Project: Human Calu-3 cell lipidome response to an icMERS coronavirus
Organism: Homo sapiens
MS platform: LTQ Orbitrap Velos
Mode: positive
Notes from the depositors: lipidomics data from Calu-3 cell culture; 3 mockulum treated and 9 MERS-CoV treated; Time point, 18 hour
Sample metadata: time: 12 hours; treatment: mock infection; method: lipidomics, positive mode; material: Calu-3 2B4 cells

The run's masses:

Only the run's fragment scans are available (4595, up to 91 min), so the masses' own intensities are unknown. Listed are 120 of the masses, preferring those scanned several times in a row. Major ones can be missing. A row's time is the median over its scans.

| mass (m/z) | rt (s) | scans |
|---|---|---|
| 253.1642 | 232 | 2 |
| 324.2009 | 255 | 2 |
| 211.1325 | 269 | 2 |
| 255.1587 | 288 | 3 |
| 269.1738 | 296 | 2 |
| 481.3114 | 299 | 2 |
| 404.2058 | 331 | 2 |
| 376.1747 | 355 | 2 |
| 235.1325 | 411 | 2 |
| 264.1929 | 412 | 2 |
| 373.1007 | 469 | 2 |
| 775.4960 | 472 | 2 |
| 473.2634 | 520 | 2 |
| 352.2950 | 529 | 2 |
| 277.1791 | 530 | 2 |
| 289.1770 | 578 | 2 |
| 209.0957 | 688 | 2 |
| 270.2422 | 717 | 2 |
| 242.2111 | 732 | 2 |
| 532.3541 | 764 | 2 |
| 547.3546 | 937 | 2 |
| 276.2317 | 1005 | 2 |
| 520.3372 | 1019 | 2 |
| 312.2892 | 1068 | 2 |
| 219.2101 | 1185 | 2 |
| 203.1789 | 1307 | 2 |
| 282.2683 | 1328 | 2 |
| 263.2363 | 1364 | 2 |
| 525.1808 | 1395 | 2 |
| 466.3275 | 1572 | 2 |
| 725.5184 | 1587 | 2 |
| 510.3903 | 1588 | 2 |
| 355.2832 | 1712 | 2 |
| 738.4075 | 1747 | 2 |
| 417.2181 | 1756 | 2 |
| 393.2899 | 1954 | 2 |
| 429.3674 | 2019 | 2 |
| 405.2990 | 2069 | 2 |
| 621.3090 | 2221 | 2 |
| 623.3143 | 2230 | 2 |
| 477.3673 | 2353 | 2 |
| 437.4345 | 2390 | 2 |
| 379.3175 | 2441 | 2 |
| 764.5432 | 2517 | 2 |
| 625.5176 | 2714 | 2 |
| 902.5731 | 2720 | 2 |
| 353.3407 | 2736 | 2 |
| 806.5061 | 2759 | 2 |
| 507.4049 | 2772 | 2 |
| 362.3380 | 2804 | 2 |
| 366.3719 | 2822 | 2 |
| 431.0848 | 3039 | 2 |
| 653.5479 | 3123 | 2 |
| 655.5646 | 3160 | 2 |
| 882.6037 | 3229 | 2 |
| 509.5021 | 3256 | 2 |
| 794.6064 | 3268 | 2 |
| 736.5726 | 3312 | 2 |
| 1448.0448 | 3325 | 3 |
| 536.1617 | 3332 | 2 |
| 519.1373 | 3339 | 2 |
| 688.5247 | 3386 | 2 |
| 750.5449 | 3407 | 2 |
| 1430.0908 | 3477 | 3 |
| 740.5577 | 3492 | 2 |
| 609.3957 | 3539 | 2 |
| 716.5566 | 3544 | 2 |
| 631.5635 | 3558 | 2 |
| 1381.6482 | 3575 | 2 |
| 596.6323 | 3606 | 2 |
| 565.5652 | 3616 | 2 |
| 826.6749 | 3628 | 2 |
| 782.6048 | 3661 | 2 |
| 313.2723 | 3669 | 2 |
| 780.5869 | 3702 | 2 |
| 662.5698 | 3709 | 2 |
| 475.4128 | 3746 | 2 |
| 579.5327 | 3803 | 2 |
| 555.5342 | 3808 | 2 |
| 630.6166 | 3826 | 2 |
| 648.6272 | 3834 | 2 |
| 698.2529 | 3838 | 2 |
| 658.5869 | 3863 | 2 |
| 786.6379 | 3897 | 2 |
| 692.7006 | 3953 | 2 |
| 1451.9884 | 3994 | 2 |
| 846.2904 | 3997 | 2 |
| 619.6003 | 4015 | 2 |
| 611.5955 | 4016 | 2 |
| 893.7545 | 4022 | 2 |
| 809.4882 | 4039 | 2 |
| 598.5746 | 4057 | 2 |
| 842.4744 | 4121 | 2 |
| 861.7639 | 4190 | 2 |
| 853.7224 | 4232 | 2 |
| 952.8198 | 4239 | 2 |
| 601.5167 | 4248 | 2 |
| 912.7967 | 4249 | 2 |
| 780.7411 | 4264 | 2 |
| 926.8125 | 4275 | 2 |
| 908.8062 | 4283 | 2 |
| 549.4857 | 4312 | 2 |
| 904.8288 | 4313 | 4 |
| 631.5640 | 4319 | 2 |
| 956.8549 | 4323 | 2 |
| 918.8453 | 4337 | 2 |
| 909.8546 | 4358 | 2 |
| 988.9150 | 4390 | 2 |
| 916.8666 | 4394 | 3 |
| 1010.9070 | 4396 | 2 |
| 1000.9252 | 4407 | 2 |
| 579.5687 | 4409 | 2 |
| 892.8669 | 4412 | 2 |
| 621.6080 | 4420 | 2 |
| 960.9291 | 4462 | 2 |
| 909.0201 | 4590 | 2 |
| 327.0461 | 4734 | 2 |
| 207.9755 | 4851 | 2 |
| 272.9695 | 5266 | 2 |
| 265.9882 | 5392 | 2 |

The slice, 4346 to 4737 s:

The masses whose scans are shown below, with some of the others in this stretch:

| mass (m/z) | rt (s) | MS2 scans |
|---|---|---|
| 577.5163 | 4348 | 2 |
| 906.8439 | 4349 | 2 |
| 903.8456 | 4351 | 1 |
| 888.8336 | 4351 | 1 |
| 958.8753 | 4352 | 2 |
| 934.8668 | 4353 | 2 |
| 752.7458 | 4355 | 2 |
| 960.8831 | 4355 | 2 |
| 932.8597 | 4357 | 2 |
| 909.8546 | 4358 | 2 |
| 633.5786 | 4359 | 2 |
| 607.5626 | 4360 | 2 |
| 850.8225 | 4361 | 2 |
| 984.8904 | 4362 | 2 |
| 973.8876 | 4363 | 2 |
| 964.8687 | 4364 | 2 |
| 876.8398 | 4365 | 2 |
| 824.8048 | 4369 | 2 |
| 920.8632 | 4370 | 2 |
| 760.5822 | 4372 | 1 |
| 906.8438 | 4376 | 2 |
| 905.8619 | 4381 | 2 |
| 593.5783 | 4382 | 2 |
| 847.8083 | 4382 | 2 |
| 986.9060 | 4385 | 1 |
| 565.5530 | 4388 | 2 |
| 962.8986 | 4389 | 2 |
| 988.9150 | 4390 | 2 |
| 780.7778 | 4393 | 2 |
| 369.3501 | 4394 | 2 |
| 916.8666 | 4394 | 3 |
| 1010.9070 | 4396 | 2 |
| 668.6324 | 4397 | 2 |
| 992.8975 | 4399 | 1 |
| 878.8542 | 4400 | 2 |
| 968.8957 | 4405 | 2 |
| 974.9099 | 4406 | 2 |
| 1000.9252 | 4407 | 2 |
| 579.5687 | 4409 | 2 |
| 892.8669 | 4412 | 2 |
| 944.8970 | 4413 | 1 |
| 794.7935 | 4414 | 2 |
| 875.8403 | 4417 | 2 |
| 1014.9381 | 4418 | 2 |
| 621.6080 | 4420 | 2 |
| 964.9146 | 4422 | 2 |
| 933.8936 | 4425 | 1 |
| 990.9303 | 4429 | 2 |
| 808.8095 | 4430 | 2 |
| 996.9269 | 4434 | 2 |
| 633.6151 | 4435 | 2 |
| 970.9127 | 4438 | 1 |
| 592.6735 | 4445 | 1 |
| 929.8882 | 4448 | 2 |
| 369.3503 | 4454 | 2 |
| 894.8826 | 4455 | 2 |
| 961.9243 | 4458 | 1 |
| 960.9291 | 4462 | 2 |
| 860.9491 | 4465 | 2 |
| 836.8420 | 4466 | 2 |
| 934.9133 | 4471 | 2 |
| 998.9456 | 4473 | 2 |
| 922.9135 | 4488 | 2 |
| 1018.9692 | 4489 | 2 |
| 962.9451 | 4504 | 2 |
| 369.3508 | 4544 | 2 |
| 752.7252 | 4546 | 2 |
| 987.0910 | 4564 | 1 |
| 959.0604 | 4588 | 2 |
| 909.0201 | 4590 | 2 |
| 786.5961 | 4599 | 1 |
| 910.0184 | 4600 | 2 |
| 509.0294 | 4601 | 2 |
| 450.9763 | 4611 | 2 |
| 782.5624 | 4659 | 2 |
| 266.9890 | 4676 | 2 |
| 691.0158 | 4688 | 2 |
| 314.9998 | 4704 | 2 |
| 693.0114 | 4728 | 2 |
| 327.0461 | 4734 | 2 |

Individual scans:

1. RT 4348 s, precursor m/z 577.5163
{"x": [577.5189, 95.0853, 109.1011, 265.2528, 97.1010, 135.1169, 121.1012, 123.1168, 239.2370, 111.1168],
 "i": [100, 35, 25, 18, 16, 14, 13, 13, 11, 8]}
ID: The ion is C37H69O4+. Confidence 1.00. Class: Glycerolipids.
Annotated peaks: 95.0853 C7H11+; 97.1010 C7H13+; 109.1011 C8H13+; 111.1168 C8H15+; 121.1012 C9H13+; 123.1168 C9H15+; 135.1169 C10H15+; 239.2370 C16H31O+; 265.2528 C18H33O+; 577.5189 C37H69O4+ (precursor)

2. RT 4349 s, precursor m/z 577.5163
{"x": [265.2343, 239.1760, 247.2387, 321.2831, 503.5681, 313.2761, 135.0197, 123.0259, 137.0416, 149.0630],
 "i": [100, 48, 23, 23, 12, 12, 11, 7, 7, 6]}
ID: The ion is C37H69O4+. This scan alone may not settle the call.

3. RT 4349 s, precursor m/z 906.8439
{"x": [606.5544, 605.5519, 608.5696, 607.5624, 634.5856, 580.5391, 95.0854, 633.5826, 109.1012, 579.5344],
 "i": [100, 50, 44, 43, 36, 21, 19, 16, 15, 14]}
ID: Level 3: TG 54:1 | C57H108O6 | [M+NH4]+.
Annotated peaks: 95.0854 C7H11+; 109.1012 C8H13+; 579.5344 C37H71O4+; 605.5519 C39H73O4+; 633.5826 C41H77O4+

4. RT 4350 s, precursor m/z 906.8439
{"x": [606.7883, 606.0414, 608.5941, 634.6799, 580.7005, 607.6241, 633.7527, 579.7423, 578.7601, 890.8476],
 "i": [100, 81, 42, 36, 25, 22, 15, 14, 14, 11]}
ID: Ion formula probably C57H112NO6+.

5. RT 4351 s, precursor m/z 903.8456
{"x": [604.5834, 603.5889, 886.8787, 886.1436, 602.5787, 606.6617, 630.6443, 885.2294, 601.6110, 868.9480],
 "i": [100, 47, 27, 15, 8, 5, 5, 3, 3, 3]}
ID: Ion formula probably C57H111N2O5+. Another ion of the same compound would help confirm this.

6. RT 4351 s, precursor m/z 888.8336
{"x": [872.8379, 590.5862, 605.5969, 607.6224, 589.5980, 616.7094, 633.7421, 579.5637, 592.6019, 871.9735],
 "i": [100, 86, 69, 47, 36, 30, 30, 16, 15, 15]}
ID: Ion formula probably C57H110NO5+. This scan alone may not settle the call.

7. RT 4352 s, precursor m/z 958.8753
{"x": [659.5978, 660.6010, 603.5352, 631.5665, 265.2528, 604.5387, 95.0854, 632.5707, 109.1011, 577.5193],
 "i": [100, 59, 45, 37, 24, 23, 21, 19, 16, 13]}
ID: Level 3: TG 58:3 | C61H112O6 | [M+NH4]+.
Annotated peaks: 95.0854 C7H11+; 109.1011 C8H13+; 265.2528 C18H33O+; 577.5193 C37H69O4+; 603.5352 C39H71O4+; 631.5665 C41H75O4+; 659.5978 C43H79O4+

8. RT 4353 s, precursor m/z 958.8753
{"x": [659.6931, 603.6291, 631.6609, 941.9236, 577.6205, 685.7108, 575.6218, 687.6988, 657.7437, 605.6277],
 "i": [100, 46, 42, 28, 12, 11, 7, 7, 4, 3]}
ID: Ion formula probably C61H116NO6+. Confidence 0.64.

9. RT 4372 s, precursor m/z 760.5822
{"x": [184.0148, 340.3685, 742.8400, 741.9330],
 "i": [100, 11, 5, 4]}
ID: The ion is C42H83NO8P+. Confidence 0.92. Class: Glycerophospholipids.

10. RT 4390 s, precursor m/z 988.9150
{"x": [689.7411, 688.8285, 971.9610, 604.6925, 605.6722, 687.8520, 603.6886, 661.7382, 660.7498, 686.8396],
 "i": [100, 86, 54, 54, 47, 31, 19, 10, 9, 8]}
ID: Ion formula probably C63H120NO6+. The selected precursor is its M+2 isotope peak.

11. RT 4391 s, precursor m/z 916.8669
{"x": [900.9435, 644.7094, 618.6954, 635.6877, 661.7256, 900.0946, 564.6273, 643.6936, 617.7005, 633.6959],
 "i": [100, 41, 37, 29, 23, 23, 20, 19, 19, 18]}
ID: Ion formula probably C59H114NO5+.

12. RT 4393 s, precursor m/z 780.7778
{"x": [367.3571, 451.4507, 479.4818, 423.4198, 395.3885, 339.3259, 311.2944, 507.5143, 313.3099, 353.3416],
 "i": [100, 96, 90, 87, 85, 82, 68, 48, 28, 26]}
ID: Ion formula probably C50H102NO4+.
Annotated peaks: 311.2944 C20H39O2+; 313.3099 C20H41O2+; 339.3259 C22H43O2+; 353.3416 C23H45O2+; 367.3571 C24H47O2+; 395.3885 C26H51O2+; 423.4198 C28H55O2+; 451.4507 C30H59O2+; 479.4818 C32H63O2+; 507.5143 C34H67O2+

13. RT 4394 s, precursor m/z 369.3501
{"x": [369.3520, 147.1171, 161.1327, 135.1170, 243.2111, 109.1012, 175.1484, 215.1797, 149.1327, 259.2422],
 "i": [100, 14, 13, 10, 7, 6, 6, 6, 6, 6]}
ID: The ion is C27H45+. Confidence 1.00. Class: Steroids and steroid derivatives.
Annotated peaks: 109.1012 C8H13+; 135.1170 C10H15+; 147.1171 C11H15+; 149.1327 C11H17+; 161.1327 C12H17+; 175.1484 C13H19+ loss of C14H26; 215.1797 C16H23+ loss of C11H22; 243.2111 C18H27+ loss of C9H18; 259.2422 C19H31+ loss of C8H14; 369.3520 C27H45+ (precursor)

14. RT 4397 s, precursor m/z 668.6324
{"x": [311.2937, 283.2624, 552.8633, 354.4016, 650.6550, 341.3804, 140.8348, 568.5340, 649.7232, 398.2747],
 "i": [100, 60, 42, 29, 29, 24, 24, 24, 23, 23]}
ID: Ion formula probably C45H82NO2+.

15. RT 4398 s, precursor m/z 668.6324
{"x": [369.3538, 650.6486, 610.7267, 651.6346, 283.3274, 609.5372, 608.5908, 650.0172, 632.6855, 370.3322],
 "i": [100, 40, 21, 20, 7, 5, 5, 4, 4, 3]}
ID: CE 18:1, C45H78O2, [M+NH4]+; cholesteryl ester by its class-specific fragments.
Annotated peaks: 651.6346 C45H81NO+•

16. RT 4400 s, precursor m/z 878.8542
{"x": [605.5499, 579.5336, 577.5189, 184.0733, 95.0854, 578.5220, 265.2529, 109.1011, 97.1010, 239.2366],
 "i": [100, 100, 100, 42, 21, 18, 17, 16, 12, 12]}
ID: Fragments with one fitting formula: 109.1011 C8H13+, 97.1010 C7H13+, 95.0854 C7H11+.

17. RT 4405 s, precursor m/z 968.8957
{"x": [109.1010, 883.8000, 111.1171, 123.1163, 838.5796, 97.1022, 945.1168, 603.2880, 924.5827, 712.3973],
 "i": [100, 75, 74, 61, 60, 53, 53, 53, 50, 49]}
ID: Ion formula probably C63H118NO5+.

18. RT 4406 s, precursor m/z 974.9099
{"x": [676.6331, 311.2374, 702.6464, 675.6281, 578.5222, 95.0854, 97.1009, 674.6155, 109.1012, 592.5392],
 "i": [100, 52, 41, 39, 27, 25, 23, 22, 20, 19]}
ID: Lipid: TG 59:2 (C62H116O6, [M+NH4]+).
Annotated peaks: 95.0854 C7H11+; 97.1009 C7H13+; 109.1012 C8H13+; 311.2374 C22H31O+; 675.6281 C44H83O4+

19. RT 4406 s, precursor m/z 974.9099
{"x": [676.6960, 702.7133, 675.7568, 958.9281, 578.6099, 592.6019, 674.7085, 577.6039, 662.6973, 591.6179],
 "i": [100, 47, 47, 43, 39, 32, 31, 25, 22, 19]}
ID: Ion formula probably C62H120NO6+.

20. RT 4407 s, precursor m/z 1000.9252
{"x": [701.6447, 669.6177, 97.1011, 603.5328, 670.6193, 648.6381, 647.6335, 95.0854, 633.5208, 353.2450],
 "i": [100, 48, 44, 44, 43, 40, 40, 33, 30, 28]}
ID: Lipid: TG 61:3 (C64H118O6, [M+NH4]+).
Annotated peaks: 95.0854 C7H11+; 97.1011 C7H13+; 603.5328 C39H71O4+; 647.6335 C43H83O3+; 669.6177 C45H81O3+; 701.6447 C46H85O4+

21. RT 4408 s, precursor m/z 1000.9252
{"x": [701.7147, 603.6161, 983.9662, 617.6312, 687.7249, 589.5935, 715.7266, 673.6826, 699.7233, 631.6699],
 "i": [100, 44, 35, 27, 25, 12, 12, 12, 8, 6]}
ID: Ion formula probably C64H122NO6+. Confidence 0.72.
Annotated peaks: 589.5935 C40H77O2+; 701.7147 C48H93O2+

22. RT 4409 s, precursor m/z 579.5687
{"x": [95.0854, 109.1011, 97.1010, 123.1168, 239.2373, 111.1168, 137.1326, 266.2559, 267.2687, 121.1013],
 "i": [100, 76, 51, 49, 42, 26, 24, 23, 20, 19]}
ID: Formula candidates: C38H75O3+ 0.68. If right, neutral C38H74O3, [M+H]+. Under C38H75O3+: fragment formulas: 267.2687 C18H35O+, 239.2373 C16H31O+, 137.1326 C10H17+, 123.1168 C9H15+, 121.1013 C9H13+, 111.1168 C8H15+, 109.1011 C8H13+, 97.1010 C7H13+, 95.0854 C7H11+.

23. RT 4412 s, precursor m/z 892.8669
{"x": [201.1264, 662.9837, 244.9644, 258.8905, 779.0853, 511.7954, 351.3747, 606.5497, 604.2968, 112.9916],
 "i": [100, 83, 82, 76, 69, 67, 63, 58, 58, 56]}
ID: Ion formula probably C57H114NO5+. This scan alone may not settle the call. Some main peaks are unassigned, so the spectrum may be mixed.

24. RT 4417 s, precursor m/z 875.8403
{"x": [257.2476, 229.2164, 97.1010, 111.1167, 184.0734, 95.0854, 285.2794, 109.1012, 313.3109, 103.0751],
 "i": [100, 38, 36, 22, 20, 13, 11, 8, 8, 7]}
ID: C57H111O5+; most likely C57H110O5 as [M+H]+. No structure assigned. Confidence 0.94. Class: Glycerolipids.
Annotated peaks: 95.0854 C7H11+; 97.1010 C7H13+; 103.0751 C5H11O2+; 109.1012 C8H13+; 111.1167 C8H15+; 229.2164 C14H29O2+; 257.2476 C16H33O2+; 285.2794 C18H37O2+; 313.3109 C20H41O2+

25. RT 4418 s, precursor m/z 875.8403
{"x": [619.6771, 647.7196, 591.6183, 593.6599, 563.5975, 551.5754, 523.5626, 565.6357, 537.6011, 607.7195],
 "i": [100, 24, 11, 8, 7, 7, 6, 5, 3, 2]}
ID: C57H111O5+; most likely C57H110O5 as [M+H]+. No structure assigned. This scan alone may not settle the call. Confidence 0.87.
Annotated peaks: 551.5754 C37H75O2+; 593.6599 C41H85O+; 619.6771 C43H87O+

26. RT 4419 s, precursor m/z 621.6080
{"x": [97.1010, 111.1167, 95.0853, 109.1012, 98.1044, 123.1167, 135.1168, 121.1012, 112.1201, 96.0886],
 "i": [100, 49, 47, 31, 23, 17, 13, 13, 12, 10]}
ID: Fragments with one fitting formula: 135.1168 C10H15+, 123.1167 C9H15+, 121.1012 C9H13+, 111.1167 C8H15+, 109.1012 C8H13+, 97.1010 C7H13+, 95.0853 C7H11+. Formula candidates: C43H77N2+ 0.12.

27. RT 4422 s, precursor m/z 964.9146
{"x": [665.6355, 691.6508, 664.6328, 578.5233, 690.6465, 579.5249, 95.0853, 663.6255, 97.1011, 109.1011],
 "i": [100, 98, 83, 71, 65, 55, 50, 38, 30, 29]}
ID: Ion formula probably C61H120NO6+. The selected precursor is its M+2 isotope peak.

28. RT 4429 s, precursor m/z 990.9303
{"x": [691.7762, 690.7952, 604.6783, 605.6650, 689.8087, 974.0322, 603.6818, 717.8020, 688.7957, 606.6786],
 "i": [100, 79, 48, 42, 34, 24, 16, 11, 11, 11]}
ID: Ion formula probably C63H122NO6+. The selected precursor is its M+2 isotope peak.

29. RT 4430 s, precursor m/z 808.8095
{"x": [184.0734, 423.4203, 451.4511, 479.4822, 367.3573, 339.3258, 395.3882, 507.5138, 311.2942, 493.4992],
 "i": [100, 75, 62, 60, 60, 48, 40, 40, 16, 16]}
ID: Not annotated.

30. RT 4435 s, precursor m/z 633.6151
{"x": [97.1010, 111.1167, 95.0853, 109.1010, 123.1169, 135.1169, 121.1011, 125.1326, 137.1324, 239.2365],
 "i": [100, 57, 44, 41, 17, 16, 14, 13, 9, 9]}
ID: Formula candidates: C42H81O3+ 0.82. If right, neutral C42H80O3, [M+H]+. Under C42H81O3+: assigned ions: 239.2365 C16H31O+, 137.1324 C10H17+, 135.1169 C10H15+, 125.1326 C9H17+, 123.1169 C9H15+, 121.1011 C9H13+, 111.1167 C8H15+, 109.1010 C8H13+, 97.1010 C7H13+, 95.0853 C7H11+.

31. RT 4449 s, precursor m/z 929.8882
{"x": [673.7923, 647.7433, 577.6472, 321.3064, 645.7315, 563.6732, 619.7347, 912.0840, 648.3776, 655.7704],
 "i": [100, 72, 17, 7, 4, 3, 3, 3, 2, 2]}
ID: Ion formula probably C61H117O5+. This scan alone may not settle the call.

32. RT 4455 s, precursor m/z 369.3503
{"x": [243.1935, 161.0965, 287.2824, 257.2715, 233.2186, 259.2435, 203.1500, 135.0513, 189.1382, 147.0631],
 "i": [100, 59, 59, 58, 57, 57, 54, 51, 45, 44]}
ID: The ion is C27H45+. This scan alone may not settle the call. Some main peaks are unassigned, so the spectrum may be mixed.

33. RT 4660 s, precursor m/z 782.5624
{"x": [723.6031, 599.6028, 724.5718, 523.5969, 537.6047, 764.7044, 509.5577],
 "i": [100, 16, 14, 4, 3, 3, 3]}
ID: The ion is C42H82NNaO8P+. This scan alone may not settle the call.

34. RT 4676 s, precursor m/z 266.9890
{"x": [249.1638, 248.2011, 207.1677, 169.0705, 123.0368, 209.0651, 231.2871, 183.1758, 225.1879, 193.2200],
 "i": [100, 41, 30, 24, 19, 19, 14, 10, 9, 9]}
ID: Reads as inorganic or metal-containing ion. This scan alone may not settle the call. Confidence 0.78.

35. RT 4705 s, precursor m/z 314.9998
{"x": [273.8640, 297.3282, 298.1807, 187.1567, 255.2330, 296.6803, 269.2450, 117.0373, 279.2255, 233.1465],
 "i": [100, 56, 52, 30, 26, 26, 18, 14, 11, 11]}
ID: Reads as inorganic or metal-containing ion. This scan alone may not settle the call. Confidence 0.78.

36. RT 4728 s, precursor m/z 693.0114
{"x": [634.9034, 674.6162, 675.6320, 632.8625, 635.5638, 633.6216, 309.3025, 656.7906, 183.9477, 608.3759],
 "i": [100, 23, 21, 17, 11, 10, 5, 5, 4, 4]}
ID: Reads as inorganic or metal-containing ion. This scan alone may not settle the call. Confidence 0.78.

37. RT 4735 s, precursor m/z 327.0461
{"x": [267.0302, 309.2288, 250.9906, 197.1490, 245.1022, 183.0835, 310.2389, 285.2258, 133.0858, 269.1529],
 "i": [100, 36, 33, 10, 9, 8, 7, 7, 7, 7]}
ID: Ion formula probably C15H12NaO7+. Confidence 0.57.

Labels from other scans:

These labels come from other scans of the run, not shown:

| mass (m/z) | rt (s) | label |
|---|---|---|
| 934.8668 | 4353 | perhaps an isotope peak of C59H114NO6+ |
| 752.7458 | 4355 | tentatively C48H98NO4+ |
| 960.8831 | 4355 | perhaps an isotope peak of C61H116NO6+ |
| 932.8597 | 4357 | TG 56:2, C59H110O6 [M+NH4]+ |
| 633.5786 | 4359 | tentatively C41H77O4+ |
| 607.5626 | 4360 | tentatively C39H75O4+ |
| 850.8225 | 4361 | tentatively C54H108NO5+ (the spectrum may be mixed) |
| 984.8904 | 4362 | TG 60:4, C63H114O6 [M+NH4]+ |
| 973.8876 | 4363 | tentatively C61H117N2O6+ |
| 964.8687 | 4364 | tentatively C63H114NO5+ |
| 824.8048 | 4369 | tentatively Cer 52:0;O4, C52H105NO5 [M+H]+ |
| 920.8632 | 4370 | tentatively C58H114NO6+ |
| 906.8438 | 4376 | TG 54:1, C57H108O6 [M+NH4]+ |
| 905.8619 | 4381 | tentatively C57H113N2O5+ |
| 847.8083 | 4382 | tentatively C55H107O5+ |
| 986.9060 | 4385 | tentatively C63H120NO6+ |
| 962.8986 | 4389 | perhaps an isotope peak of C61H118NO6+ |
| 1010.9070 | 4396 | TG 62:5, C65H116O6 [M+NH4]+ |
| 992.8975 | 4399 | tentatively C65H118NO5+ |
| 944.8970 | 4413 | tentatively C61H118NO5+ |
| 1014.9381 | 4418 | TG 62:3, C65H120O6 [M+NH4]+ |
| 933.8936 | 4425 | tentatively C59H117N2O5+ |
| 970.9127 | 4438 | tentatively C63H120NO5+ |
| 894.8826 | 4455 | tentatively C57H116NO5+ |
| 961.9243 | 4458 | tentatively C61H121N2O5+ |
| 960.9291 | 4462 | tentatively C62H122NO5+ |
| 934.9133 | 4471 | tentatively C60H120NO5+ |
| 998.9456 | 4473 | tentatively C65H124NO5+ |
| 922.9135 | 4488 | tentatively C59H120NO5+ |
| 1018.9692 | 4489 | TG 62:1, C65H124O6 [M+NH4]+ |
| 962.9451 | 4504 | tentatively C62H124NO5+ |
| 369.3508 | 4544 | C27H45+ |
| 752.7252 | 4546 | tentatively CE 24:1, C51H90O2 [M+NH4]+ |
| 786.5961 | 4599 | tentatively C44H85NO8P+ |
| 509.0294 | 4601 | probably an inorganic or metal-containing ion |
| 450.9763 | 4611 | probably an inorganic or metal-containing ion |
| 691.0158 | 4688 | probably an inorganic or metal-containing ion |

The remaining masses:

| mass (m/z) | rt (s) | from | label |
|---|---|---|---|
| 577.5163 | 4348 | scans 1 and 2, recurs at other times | C37H69O4+ (perhaps background, or a peak's tail) |
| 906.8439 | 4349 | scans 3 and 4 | TG 54:1, C57H108O6 [M+NH4]+ |
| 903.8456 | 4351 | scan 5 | tentatively C57H111N2O5+ |
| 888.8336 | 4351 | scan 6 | tentatively C57H110NO5+ |
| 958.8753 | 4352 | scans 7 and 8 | TG 58:3, C61H112O6 [M+NH4]+ |
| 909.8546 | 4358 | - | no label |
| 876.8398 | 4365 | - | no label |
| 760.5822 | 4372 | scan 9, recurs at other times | C42H83NO8P+ (perhaps background, or a peak's tail) |
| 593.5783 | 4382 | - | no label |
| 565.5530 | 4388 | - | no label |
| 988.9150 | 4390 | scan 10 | perhaps an isotope peak of C63H120NO6+ |
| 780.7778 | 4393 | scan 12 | tentatively C50H102NO4+ |
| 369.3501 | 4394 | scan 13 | C27H45+ |
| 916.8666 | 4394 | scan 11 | tentatively C59H114NO5+ |
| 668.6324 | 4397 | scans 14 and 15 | CE 18:1, C45H78O2 [M+NH4]+ |
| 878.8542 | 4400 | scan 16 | no label |
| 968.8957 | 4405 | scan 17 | tentatively C63H118NO5+ |
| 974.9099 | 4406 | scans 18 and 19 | TG 59:2, C62H116O6 [M+NH4]+ |
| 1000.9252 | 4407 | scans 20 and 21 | TG 61:3, C64H118O6 [M+NH4]+ |
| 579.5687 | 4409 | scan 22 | no label |
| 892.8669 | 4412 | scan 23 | tentatively C57H114NO5+ (the spectrum may be mixed) |
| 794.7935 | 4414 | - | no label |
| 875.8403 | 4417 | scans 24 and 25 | probably C57H110O5 [M+H]+ |
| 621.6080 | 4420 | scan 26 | no label |
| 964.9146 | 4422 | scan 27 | perhaps an isotope peak of C61H120NO6+ |
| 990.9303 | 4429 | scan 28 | perhaps an isotope peak of C63H122NO6+ |
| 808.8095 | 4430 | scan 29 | no label |
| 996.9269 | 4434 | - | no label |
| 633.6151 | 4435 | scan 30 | no label |
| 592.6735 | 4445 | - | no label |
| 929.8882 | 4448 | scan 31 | tentatively C61H117O5+ |
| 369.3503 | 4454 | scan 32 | probably C27H45+ (the spectrum may be mixed) |
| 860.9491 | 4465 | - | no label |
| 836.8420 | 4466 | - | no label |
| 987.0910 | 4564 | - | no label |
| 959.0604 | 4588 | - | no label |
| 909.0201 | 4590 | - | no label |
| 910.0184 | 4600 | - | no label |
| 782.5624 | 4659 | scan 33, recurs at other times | probably C42H82NNaO8P+ (perhaps background, or a peak's tail) |
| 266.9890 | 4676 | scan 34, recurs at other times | probably an inorganic or metal-containing ion (perhaps background, or a peak's tail) |
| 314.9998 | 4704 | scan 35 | probably an inorganic or metal-containing ion |
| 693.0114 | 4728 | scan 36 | probably an inorganic or metal-containing ion |
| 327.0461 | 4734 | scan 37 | tentatively C15H12NaO7+ |